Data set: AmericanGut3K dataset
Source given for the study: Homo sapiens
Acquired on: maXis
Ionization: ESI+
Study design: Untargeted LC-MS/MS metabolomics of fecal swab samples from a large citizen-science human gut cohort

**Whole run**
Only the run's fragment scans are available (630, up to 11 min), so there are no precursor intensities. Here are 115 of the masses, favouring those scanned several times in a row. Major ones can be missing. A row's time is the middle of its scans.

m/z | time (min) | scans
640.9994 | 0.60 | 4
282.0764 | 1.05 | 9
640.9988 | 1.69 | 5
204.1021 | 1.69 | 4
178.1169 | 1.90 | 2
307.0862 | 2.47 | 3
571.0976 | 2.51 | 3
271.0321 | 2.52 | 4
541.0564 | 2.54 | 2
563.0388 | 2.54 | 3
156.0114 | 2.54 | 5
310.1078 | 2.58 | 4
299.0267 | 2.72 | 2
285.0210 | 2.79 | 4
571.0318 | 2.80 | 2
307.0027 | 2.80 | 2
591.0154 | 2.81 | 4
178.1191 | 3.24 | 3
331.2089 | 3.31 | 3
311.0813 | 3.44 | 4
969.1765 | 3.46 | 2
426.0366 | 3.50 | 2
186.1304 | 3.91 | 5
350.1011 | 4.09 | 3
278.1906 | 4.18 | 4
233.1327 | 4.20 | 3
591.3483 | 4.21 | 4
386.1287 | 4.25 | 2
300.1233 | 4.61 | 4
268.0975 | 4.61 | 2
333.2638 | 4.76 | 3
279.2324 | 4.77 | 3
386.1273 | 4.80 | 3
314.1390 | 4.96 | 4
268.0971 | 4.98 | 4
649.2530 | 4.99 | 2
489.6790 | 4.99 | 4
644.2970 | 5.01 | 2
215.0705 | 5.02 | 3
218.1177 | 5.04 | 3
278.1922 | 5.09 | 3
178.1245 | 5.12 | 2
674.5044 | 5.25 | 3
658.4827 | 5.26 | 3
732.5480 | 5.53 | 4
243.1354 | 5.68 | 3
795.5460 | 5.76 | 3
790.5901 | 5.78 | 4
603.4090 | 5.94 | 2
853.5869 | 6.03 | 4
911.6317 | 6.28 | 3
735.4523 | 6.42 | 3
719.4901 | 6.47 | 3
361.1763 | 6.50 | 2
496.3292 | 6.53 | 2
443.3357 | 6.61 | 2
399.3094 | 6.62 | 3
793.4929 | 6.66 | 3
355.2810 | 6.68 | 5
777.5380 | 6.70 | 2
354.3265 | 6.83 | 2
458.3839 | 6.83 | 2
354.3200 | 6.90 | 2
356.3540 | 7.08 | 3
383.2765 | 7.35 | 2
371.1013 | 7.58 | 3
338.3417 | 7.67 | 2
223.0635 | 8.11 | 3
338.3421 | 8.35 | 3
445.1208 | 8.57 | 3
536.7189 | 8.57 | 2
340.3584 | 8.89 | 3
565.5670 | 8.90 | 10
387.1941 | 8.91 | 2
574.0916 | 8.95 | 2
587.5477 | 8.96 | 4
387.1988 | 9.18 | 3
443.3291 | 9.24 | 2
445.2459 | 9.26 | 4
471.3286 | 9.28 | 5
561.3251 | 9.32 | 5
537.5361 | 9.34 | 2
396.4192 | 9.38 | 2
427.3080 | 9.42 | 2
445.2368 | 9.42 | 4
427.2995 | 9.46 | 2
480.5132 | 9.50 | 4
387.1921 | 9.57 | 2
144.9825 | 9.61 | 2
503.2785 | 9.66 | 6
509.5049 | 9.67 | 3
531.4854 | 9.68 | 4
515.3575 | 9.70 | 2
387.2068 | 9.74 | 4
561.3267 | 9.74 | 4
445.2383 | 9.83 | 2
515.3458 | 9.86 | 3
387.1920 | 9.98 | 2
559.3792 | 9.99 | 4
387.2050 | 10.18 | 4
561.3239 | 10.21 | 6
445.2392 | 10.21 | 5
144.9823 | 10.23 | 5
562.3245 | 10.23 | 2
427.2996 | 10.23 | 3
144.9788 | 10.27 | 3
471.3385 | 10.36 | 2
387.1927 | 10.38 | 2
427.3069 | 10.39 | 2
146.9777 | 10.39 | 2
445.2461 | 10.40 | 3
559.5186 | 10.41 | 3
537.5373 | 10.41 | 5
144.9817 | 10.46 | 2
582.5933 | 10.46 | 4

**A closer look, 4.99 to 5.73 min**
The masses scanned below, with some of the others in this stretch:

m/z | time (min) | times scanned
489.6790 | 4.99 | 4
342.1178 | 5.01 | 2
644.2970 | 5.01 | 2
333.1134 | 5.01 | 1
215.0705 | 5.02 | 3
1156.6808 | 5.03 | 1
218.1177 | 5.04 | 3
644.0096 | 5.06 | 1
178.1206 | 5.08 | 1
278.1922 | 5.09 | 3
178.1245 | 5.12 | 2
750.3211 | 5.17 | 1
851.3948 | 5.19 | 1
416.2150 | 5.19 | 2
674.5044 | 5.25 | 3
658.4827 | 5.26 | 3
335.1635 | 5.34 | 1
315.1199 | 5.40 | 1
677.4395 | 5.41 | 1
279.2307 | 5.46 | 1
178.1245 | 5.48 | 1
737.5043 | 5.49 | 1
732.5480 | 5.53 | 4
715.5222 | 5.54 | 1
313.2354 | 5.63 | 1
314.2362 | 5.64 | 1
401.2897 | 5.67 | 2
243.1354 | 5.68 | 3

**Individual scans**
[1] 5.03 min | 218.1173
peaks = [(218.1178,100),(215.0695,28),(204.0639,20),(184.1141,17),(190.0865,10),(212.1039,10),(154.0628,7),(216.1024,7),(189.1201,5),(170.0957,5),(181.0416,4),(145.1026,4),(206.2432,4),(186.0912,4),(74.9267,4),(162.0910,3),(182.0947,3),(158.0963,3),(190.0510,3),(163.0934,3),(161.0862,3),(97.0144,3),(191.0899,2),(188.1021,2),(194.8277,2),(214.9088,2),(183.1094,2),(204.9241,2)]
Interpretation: Ion formula C13H16NO2+; adduct and structure open. A better scan would help confirm this.

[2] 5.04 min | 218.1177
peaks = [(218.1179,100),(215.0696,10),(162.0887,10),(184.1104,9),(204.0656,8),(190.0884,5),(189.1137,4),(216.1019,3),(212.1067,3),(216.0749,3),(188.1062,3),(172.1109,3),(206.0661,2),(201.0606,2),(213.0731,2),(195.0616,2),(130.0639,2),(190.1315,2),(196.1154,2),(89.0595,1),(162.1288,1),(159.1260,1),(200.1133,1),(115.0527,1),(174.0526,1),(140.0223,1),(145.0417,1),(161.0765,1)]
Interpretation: Ion formula C13H16NO2+; adduct and structure open. A better scan would help confirm this.

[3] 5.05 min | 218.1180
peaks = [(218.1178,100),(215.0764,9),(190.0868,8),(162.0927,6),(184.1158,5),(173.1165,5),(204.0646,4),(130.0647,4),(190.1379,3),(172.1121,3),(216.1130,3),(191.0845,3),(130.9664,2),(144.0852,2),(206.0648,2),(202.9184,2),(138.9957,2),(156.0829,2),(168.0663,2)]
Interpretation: Best ion formula, uncertain: C13H16NO2+.

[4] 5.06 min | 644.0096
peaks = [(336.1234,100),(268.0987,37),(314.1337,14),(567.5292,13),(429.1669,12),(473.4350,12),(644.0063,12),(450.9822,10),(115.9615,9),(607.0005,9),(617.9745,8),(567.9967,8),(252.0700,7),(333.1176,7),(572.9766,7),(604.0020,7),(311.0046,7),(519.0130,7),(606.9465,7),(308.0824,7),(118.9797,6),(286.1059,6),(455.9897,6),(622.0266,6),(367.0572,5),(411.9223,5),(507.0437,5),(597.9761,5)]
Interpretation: Best ion formula, uncertain: C21H20BrN9NaO5S2+.
Peak formulas, by exact mass:
m/z 644.0063 precursor
m/z 604.0020 C20H20BrN7NaO5S2+
m/z 572.9766 C20H14BrN8O4S2+
m/z 507.0437 C19H20BrN6O4S+
m/z 118.9797 C3H3O3S+
m/z 115.9615 C3H2NS2+

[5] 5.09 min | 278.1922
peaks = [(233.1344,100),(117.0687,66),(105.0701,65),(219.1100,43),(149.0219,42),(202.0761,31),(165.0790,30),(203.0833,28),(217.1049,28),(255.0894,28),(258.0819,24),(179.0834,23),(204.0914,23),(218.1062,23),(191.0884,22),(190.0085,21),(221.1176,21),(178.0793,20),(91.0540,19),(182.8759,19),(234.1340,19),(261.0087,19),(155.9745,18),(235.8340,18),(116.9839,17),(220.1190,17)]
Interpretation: Ion formula C20H24N+; adduct and structure open. A better scan would help confirm this.

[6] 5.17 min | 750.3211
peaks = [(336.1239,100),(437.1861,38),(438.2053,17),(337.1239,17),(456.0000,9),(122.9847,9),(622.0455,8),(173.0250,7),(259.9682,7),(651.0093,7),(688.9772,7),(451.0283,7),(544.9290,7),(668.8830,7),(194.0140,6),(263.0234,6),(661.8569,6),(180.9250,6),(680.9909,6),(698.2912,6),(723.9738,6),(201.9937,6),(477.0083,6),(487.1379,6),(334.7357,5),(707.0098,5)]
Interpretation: Formula candidates: C40H52N3O7S2+ 0.10.

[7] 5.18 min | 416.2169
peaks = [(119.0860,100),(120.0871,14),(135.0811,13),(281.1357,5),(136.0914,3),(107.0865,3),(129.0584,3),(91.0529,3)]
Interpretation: Low-mass fragments fit 135.0811 C9H11O+, 119.0860 C9H11+.

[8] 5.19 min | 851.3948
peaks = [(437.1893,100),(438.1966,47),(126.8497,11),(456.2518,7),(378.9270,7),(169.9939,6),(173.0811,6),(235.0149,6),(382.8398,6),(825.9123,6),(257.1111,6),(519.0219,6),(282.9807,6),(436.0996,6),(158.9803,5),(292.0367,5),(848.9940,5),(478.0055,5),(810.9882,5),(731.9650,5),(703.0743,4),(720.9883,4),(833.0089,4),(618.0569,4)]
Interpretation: Best ion formula, uncertain: C48H60NaO12+. A better scan would help confirm this.
Peak formulas, by exact mass:
m/z 173.0811 C8H13O4+

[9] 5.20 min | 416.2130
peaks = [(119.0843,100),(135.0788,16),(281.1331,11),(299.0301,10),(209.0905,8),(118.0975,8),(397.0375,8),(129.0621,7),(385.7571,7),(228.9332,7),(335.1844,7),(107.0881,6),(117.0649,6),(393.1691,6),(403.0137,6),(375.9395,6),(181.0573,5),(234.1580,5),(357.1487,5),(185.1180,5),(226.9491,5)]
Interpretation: Low-mass fragments fit 118.0975 C4H12N3O+, 117.0649 C4H9N2O2+.

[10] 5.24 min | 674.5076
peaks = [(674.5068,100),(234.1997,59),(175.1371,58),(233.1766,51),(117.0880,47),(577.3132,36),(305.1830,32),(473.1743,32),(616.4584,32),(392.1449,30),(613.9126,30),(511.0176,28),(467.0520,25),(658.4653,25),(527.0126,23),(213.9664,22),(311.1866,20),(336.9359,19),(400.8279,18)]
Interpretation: Best ion formula, uncertain: C33H72NO12+. A better scan would help confirm this.

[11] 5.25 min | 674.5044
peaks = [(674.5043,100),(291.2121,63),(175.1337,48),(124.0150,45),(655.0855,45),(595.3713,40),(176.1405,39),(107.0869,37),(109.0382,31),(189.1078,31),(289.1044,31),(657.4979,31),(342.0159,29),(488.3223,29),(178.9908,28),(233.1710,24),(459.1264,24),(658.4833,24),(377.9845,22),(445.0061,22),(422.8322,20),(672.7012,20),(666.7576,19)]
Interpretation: Ion formula C33H72NO12+; adduct and structure open. A better scan would help confirm this.

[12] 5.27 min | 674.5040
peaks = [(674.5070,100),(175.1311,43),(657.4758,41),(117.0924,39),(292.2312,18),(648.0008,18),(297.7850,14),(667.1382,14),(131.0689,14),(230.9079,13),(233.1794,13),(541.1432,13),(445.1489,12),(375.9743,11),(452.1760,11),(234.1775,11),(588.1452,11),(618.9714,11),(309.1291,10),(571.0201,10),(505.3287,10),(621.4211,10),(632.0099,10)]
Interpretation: Ion formula C33H72NO12+; adduct and structure open. A better scan would help confirm this.

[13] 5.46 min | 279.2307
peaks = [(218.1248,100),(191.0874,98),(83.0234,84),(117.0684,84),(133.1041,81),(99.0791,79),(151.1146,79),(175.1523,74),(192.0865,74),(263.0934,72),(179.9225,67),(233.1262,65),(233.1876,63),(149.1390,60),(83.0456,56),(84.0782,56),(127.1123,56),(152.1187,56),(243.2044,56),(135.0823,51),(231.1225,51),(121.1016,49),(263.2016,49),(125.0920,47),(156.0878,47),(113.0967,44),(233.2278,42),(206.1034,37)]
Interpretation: Best ion formula, uncertain: C18H31O2+. A better scan would help confirm this.

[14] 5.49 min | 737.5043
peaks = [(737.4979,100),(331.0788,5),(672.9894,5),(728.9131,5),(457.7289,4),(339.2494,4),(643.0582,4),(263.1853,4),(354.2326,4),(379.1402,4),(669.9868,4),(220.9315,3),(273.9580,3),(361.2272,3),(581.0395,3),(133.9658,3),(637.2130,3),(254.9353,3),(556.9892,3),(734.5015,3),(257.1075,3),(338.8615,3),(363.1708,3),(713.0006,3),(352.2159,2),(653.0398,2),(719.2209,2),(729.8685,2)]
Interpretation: Best ion formula, uncertain: C36H74NaO13+. Another ion of the same compound would help confirm this.

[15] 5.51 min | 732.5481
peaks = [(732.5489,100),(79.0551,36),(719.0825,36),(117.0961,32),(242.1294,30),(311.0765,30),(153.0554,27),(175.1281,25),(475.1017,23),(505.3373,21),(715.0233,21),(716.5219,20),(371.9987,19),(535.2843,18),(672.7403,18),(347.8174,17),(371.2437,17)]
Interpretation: Best ion formula, uncertain: C36H78NO13+. A better scan would help confirm this.

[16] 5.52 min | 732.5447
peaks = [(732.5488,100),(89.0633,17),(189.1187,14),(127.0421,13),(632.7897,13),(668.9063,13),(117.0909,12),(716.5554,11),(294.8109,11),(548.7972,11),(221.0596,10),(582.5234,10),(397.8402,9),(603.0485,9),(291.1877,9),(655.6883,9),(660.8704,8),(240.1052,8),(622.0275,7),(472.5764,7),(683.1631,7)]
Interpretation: Best ion formula, uncertain: C36H78NO13+. A better scan would help confirm this.

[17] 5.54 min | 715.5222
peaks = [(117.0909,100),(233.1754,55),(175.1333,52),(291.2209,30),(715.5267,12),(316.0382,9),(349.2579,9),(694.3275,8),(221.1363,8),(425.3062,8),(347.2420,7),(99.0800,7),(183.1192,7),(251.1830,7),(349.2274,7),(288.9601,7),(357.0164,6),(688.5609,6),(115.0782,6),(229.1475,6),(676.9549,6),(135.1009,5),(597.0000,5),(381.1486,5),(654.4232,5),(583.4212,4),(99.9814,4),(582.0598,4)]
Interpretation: Likely PPG (12), CC(O)COC(C)COC(C)COC(C)COC(C)COC(C)COC(C)COC(C)COC(C)COC(C)COC(C)COC(C)CO (C36H74O13, [M+H]+). Likely class: Organooxygen compounds. A better scan would help confirm this.
Peak formulas, by exact mass:
m/z 715.5267 precursor
m/z 583.4212 C33H59O8+
m/z 349.2579 C18H37O6+
m/z 347.2420 C18H35O6+
m/z 233.1754 C12H25O4+
m/z 175.1333 C9H19O3+
m/z 135.1009 C6H15O3+
m/z 117.0909 C6H13O2+
m/z 99.0800 C6H11O+
Candidates for C36H74O13 [M+H]+, with the chance of each:
PPG (12), CC(O)COC(C)COC(C)COC(C)COC(C)COC(C)COC(C)COC(C)COC(C)COC(C)COC(C)COC(C)CO (0.78)
something else (0.22)

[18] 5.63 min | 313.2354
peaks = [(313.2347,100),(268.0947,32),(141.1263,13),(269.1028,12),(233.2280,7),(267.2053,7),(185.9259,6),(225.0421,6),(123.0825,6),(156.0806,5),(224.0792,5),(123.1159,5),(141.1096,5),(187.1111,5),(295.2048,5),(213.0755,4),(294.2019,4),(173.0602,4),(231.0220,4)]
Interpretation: Low-mass fragments fit 123.1159 C9H15+.

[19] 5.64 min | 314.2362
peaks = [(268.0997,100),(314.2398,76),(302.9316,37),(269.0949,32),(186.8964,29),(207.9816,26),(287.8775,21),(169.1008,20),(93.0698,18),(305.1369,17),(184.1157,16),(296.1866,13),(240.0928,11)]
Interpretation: Low-mass fragments fit 93.0698 C7H9+.

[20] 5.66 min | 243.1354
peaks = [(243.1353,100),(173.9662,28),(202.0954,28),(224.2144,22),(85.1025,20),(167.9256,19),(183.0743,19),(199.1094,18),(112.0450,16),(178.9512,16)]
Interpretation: Best ion formula, uncertain: C14H20NaO2+. A better scan would help confirm this.

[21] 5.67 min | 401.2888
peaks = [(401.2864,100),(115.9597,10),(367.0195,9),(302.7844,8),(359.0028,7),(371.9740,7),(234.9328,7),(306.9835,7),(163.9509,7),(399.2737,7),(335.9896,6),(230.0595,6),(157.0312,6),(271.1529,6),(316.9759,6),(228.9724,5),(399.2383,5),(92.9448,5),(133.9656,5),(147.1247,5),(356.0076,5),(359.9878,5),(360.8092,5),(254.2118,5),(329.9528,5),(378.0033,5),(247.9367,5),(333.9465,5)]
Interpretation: Best ion formula, uncertain: C20H42NaO6+. Another ion of the same compound would help confirm this.

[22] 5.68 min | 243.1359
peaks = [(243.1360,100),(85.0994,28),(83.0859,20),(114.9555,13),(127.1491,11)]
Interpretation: Best ion formula, uncertain: C14H20NaO2+. A better scan would help confirm this.

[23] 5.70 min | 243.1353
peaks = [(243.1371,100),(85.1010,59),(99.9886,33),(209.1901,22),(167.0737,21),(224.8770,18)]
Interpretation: Best ion formula, uncertain: C14H20NaO2+. A better scan would help confirm this.

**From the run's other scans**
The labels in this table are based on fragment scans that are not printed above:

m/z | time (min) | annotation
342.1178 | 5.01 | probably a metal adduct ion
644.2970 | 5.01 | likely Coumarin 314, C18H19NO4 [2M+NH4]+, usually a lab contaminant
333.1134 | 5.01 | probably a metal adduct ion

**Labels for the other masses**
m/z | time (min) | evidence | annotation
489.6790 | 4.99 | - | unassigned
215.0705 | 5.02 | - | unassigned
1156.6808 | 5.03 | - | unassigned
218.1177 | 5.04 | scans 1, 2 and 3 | probably C13H16NO2+
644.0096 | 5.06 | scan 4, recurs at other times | tentatively C21H20BrN9NaO5S2+ (perhaps background, or a peak's tail)
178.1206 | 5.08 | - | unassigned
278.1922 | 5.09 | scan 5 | probably C20H24N+
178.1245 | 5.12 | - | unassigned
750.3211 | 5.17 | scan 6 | unassigned
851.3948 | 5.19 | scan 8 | tentatively C48H60NaO12+
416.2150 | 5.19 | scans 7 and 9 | unassigned
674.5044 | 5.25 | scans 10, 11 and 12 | tentatively C33H72NO12+
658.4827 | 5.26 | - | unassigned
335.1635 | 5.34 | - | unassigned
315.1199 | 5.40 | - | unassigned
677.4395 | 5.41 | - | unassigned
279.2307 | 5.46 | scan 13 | tentatively C18H31O2+
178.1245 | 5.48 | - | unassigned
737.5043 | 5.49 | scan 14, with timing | probably [M+Na]+ of the molecule that gives 715.5222 (likely PPG (12)), usually a lab contaminant
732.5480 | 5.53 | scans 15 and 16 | tentatively C36H78NO13+
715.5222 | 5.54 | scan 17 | likely PPG (12), C36H74O13 [M+H]+, usually a lab contaminant
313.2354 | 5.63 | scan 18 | unassigned
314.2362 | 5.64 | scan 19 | unassigned
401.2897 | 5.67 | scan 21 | tentatively C20H42NaO6+
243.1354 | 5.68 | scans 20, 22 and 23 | tentatively C14H20NaO2+

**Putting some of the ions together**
- At 5.54 min, 2 masses probably come from one molecule, likely PPG (12) (C36H74O13), usually a lab contaminant: 715.5222 [M+H]+ and 737.5043 [M+Na]+.